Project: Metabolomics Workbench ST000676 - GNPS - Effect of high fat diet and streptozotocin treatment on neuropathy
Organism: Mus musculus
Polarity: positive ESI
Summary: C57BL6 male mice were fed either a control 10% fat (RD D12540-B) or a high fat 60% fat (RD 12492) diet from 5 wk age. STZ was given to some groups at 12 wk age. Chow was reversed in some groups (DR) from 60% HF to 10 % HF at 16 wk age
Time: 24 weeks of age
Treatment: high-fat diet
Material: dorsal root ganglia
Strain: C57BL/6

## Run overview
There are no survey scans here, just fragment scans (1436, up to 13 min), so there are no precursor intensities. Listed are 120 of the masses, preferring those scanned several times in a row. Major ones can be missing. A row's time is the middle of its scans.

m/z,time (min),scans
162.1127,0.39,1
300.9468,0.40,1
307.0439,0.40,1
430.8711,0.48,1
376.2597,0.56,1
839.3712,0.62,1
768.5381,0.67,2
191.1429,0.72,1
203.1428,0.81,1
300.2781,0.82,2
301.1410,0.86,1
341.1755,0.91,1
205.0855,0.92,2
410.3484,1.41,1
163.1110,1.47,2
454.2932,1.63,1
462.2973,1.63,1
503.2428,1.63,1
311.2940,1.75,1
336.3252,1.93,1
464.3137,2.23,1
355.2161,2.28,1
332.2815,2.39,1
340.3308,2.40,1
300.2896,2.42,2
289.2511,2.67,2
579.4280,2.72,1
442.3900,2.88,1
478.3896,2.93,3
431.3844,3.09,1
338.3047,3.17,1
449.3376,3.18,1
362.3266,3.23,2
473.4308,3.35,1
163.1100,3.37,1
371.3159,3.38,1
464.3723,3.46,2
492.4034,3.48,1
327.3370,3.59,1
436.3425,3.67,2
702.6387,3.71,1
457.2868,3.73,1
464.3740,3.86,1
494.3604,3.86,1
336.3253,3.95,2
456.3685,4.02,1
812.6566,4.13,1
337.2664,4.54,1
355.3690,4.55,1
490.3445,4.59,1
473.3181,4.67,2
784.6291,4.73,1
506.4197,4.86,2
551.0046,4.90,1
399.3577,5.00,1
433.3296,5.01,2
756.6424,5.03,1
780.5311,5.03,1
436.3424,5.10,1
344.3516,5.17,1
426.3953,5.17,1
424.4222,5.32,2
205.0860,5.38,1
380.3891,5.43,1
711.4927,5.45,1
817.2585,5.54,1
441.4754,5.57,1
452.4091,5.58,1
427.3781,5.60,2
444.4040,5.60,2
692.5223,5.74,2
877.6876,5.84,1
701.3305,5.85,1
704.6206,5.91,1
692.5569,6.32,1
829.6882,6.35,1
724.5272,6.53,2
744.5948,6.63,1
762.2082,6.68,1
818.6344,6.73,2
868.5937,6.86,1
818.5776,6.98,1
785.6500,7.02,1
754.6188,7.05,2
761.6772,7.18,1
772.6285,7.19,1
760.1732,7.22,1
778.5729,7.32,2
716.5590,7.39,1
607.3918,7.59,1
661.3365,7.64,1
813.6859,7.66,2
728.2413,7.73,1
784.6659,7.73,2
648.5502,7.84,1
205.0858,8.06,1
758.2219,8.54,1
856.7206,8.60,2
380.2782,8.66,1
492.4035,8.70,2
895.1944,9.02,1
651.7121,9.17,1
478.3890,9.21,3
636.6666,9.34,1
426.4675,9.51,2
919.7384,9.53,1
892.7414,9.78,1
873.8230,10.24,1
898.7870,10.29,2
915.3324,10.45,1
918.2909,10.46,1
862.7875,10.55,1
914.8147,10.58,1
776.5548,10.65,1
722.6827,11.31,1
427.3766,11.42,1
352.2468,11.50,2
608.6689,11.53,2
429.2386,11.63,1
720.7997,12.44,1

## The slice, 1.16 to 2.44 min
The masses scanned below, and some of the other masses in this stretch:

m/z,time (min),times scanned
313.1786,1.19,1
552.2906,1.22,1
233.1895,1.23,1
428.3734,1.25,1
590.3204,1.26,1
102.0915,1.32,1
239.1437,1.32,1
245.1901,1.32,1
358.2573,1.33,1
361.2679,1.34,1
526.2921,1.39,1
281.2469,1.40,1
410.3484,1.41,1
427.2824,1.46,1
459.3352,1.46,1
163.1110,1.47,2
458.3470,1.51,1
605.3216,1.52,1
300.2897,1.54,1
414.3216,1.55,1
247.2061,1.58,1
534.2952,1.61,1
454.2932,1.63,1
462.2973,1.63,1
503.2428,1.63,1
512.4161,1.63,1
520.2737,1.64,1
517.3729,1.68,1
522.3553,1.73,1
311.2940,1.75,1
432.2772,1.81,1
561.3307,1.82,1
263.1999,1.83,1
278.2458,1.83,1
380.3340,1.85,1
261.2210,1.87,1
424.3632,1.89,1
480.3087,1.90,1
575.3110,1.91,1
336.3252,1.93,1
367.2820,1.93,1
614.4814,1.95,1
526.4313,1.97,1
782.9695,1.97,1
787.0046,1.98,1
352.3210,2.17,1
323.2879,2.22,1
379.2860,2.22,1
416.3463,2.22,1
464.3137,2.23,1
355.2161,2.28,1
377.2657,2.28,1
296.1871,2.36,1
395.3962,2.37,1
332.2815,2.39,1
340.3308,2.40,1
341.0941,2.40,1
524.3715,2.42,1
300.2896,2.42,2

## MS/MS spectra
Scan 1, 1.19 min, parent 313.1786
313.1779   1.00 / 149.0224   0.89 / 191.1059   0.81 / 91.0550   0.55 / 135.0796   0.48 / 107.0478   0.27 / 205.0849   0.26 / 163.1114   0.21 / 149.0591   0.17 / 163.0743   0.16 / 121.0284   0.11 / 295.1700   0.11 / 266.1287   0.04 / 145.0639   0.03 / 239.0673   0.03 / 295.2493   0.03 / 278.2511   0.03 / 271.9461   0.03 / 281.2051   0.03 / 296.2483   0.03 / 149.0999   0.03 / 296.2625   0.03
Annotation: Ion formula C20H25O3+; adduct and structure open. Estimated probability 0.98.
Peaks: 91.0550 = C7H7+; 107.0478 = C7H7O+; 121.0284 = C7H5O2+ (C13H20O lost); 135.0796 = C9H11O+ (C11H14O2 lost); 149.0224 = C8H5O3+ (C12H20 lost); 149.0591 = C9H9O2+ (C11H16O lost); 163.0743 = C10H11O2+ (C10H14O lost); 163.1114 = C11H15O+ (C9H10O2 lost); 191.1059 = C12H15O2+ (C8H10O lost); 205.0849 = C12H13O3+ (C8H12 lost); 295.1700 = C20H23O2+ (H2O lost); 313.1779 = C20H25O3+ precursor

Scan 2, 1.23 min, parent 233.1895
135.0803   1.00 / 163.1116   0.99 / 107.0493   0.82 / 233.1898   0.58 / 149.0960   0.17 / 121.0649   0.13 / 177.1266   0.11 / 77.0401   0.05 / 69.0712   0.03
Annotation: Ion formula C16H25O+; adduct and structure open. Estimated probability 0.99.
Peaks: 107.0493 = C7H7O+ (C9H18 lost); 121.0649 = C8H9O+ (C8H16 lost); 135.0803 = C9H11O+ (C7H14 lost); 149.0960 = C10H13O+ (C6H12 lost); 163.1116 = C11H15O+ (C5H10 lost); 177.1266 = C12H17O+ (C4H8 lost); 233.1898 = C16H25O+ precursor

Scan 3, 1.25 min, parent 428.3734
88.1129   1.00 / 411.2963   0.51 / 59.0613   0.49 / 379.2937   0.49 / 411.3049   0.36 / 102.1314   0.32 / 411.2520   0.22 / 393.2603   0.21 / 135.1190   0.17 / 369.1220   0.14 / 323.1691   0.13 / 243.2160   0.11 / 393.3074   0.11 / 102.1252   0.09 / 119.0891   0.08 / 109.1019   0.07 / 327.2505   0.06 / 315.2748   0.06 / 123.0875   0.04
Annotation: Best ion formula, uncertain: C25H50NO4+.

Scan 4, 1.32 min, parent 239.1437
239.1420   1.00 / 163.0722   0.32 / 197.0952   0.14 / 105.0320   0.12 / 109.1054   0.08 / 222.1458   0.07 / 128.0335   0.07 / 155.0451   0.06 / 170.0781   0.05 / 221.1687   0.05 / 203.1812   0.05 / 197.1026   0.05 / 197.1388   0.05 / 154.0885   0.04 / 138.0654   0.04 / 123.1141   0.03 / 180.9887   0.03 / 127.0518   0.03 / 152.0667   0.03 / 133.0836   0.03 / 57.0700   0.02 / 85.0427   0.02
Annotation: Neutral losses: C3H6 to 197.0952. By mass alone: 57.0700 C4H9+. Formula: undetermined. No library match.

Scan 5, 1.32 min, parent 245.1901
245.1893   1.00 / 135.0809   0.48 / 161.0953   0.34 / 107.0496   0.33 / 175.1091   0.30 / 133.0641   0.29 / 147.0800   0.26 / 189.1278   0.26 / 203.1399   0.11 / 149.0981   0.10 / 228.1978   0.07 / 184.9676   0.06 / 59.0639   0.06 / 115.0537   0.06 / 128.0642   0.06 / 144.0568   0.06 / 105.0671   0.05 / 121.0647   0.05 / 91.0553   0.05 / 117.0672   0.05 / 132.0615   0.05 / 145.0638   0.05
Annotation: Ion formula C17H25O+; adduct and structure open. Estimated probability 0.98.
Peaks: 91.0553 = C7H7+ (C10H18O lost); 107.0496 = C7H7O+ (C10H18 lost); 115.0537 = C9H7+ (C8H18O lost); 121.0647 = C8H9O+ (C9H16 lost); 133.0641 = C9H9O+ (C8H16 lost); 135.0809 = C9H11O+ (C8H14 lost); 145.0638 = C10H9O+ (C7H16 lost); 147.0800 = C10H11O+ (C7H14 lost); 161.0953 = C11H13O+ (C6H12 lost); 189.1278 = C13H17O+ (C4H8 lost); 245.1893 = C17H25O+ precursor

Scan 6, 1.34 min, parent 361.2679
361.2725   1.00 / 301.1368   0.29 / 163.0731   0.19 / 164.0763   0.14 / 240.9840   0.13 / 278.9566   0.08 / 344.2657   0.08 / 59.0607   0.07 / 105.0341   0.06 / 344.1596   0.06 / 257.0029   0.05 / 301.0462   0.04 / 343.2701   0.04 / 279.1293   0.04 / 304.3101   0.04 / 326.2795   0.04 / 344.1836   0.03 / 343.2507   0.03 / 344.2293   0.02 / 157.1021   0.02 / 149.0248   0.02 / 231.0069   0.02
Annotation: By mass alone: 157.1021 C12H13+, 59.0607 C2H7N2+. Formula: undetermined. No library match.

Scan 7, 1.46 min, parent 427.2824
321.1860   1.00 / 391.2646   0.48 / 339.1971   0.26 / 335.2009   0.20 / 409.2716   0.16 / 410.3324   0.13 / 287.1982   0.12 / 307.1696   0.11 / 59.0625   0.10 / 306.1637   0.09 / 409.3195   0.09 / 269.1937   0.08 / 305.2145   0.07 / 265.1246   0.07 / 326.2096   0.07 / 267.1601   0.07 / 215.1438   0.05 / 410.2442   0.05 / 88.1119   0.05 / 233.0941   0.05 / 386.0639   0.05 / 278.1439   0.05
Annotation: Neutral losses: H2O to 409.2716. By mass alone: 88.1119 C5H14N+. Formula: undetermined. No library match.

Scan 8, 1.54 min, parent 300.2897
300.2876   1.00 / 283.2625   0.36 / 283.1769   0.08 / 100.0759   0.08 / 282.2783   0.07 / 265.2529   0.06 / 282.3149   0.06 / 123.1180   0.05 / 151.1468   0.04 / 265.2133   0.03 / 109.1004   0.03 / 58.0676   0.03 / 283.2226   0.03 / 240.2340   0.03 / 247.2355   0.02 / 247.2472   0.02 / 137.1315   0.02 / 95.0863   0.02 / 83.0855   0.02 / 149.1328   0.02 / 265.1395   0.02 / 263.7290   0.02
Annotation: Ion formula C18H38NO2+; adduct and structure open. Estimated probability 1.00.
Chance of each structure for C18H37NO2 [M+H]+: N-(3-hydroxypropyl)pentadecanamide, CCCCCCCCCCCCCCC(=O)NCCCO: 0.07; Palmitoylethanolamide, CCCCCCCCCCCCCCCC(=O)NCCO: 0.06; none of these: 0.87
Peaks: 83.0855 = C6H11+; 95.0863 = C7H11+; 100.0759 = C5H10NO+; 109.1004 = C8H13+; 137.1315 = C10H17+; 149.1328 = C11H17+; 151.1468 = C11H19+; 265.2529 = C18H33O+ (H2O + NH3 lost); 282.2783 = C18H36NO+ (H2O lost); 283.2625 = C18H35O2+ (NH3 lost); 300.2876 = C18H38NO2+ precursor

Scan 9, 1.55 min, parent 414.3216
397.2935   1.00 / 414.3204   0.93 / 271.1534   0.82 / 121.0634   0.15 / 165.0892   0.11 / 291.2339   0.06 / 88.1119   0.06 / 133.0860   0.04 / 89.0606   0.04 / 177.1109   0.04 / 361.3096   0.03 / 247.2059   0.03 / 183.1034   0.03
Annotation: Ion formula C23H44NO5+; adduct and structure open. Estimated probability 1.00.
Peaks: 121.0634 = C8H9O+; 271.1534 = C14H23O5+ (C9H21N lost); 397.2935 = C23H41O5+ (NH3 lost); 414.3204 = C23H44NO5+ precursor

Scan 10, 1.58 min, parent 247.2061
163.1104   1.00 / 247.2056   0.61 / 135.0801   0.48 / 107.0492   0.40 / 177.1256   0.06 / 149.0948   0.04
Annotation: Best ion formula, uncertain: C17H27O+. Estimated probability 0.64.
Peaks: 107.0492 = C7H7O+ (C10H20 lost); 135.0801 = C9H11O+ (C8H16 lost); 163.1104 = C11H15O+ (C6H12 lost); 247.2056 = C17H27O+ precursor

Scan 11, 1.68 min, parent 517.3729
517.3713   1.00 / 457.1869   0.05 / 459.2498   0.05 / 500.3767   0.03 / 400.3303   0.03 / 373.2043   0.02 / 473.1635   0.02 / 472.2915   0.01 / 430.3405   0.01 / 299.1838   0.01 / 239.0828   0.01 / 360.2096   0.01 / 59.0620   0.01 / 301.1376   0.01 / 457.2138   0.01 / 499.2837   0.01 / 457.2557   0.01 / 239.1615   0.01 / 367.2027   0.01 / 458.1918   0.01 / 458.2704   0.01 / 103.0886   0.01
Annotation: Ion formula C26H54NaO8+; adduct and structure open. This ion alone may not settle the call.

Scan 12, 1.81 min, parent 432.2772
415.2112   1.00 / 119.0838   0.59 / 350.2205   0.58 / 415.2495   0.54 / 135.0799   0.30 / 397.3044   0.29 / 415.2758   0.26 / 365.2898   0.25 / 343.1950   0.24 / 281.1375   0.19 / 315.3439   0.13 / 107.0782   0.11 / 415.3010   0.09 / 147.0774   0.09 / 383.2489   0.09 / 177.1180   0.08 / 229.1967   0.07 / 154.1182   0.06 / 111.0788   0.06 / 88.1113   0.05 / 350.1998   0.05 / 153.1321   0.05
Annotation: Neutral losses: NH3 to 415.2495. By mass alone: 88.1113 C5H14N+. Formula: undetermined. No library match.

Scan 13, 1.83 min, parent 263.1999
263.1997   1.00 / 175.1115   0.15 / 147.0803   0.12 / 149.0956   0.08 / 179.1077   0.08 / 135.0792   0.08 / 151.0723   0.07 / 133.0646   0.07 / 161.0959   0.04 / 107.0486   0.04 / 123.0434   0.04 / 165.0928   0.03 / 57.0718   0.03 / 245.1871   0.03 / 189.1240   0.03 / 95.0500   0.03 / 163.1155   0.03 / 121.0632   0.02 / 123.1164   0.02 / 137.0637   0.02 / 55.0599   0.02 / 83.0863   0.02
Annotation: C17H27O2+; most likely C17H26O2 as [M+H]+. No structure assigned. Estimated probability 0.96.
Peaks: 83.0863 = C6H11+ (C11H16O2 lost); 95.0500 = C6H7O+ (C11H20O lost); 107.0486 = C7H7O+ (C10H20O lost); 123.0434 = C7H7O2+ (C10H20 lost); 123.1164 = C9H15+ (C8H12O2 lost); 133.0646 = C9H9O+ (C8H18O lost); 135.0792 = C9H11O+ (C8H16O lost); 147.0803 = C10H11O+ (C7H16O lost); 149.0956 = C10H13O+ (C7H14O lost); 161.0959 = C11H13O+ (C6H14O lost); 175.1115 = C12H15O+ (C5H12O lost); 179.1077 = C11H15O2+ (C6H12 lost); 263.1997 = C17H27O2+ precursor

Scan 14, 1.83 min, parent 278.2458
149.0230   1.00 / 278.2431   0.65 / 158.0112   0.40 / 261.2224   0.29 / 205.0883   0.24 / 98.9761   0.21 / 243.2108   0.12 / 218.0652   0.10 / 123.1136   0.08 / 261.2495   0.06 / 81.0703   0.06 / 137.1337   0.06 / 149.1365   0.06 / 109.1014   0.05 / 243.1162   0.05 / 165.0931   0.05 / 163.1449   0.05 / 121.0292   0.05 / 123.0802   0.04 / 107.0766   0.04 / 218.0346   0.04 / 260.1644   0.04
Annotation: Formula: undetermined. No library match.

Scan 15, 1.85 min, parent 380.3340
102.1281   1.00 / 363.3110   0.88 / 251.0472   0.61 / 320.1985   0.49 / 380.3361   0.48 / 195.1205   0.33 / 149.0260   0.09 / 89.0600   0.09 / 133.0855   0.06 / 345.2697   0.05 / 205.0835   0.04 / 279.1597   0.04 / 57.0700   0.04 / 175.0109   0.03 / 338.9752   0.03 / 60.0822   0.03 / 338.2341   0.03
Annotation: Ion formula C20H46NO5+; adduct and structure open. Estimated probability 0.99. Likely class: Organooxygen compounds.
Peaks: 363.3110 = C20H43O5+ (NH3 lost); 380.3361 = C20H46NO5+ precursor

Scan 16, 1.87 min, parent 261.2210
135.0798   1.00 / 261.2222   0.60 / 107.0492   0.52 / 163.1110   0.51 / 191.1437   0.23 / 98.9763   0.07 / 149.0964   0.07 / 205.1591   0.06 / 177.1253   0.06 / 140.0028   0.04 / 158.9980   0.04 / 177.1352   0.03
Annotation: Ion formula C18H29O+; adduct and structure open. Estimated probability 0.96.
Peaks: 107.0492 = C7H7O+ (C11H22 lost); 135.0798 = C9H11O+ (C9H18 lost); 149.0964 = C10H13O+ (C8H16 lost); 163.1110 = C11H15O+ (C7H14 lost); 191.1437 = C13H19O+ (C5H10 lost); 205.1591 = C14H21O+ (C4H8 lost); 261.2222 = C18H29O+ precursor

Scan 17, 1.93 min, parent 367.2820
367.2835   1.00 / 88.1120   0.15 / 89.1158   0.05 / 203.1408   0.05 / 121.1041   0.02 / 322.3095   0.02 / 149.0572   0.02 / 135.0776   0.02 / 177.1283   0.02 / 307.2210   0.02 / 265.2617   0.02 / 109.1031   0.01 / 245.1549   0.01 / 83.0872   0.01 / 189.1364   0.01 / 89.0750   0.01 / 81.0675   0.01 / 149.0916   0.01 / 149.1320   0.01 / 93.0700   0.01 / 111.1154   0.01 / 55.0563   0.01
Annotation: By mass alone: 149.1320 C11H17+, 88.1120 C5H14N+. Formula: undetermined. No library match.

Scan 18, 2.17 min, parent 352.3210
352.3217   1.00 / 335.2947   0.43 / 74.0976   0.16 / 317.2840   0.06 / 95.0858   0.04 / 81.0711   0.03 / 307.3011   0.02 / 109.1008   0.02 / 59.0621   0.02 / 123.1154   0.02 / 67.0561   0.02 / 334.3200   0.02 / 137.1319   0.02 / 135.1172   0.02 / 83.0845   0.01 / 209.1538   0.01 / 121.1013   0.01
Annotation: Ion formula C22H42NO2+; adduct and structure open. Estimated probability 1.00.
Peaks: 95.0858 = C7H11+; 109.1008 = C8H13+; 123.1154 = C9H15+; 307.3011 = C21H39O+ (CH3NO lost); 317.2840 = C22H37O+ (H2O + NH3 lost); 335.2947 = C22H39O2+ (NH3 lost); 352.3217 = C22H42NO2+ precursor

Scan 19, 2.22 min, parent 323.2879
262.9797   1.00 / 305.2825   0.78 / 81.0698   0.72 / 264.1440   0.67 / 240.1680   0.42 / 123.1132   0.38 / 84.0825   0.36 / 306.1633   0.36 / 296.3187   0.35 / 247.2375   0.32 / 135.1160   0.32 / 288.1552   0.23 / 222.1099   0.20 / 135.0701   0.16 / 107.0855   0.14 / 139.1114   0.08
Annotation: By mass alone: 107.0855 C8H11+, 81.0698 C6H9+. Formula: undetermined. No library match.

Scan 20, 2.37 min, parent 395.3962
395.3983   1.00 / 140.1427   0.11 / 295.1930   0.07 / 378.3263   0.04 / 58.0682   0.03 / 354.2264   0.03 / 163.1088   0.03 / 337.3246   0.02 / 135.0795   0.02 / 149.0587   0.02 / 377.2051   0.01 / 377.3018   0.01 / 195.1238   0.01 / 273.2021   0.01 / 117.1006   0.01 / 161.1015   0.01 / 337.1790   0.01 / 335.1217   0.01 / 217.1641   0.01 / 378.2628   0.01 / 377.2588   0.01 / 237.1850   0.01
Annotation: Best ion formula, uncertain: C25H51N2O+. A better scan would help confirm this.

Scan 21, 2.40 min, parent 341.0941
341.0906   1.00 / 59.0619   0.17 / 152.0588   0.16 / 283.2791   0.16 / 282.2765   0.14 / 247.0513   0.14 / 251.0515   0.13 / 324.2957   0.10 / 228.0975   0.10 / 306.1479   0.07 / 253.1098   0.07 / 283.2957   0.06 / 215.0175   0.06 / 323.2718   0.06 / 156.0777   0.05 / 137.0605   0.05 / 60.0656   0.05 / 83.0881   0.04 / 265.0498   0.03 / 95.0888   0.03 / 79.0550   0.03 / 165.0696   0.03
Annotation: Best ion formula, uncertain: C19H18O4P+.

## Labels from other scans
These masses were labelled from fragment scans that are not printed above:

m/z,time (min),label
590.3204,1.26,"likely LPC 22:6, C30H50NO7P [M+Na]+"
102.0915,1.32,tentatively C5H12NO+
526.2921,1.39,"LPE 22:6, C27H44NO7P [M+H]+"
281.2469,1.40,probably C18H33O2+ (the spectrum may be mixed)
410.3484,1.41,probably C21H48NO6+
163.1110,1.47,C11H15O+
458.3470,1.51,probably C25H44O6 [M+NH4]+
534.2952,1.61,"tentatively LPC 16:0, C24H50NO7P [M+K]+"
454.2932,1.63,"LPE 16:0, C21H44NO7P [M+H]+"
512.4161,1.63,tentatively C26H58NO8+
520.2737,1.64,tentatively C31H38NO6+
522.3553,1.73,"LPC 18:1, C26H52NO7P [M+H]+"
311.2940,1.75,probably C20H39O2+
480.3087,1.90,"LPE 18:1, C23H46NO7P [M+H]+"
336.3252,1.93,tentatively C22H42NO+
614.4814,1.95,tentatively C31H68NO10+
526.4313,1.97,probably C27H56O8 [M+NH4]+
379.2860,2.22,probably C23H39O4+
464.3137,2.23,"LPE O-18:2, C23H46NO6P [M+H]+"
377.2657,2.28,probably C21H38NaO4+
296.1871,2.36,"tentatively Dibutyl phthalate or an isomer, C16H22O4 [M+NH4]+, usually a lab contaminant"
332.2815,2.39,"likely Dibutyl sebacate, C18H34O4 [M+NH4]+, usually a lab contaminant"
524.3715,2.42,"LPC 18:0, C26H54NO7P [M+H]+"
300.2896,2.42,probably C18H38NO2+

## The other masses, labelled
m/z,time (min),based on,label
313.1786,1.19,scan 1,C20H25O3+
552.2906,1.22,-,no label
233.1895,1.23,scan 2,C16H25O+
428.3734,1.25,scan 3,tentatively C25H50NO4+
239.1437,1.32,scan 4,no label
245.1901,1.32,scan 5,C17H25O+
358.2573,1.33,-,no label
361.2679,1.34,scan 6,no label
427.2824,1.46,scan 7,no label
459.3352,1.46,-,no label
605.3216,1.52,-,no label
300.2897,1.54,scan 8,C18H38NO2+
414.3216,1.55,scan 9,C23H44NO5+
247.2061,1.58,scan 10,tentatively C17H27O+
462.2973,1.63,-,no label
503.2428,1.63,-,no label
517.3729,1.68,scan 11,probably C26H54NaO8+
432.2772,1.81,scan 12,no label
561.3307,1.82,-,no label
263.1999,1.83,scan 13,probably C17H26O2 [M+H]+
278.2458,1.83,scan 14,no label
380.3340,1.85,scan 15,C20H46NO5+
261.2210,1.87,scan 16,C18H29O+
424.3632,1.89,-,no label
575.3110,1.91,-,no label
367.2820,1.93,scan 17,no label
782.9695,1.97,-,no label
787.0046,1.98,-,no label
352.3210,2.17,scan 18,C22H42NO2+
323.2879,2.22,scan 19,no label
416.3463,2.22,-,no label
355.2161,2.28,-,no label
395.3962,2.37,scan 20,tentatively C25H51N2O+
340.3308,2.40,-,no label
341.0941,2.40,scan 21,tentatively C19H18O4P+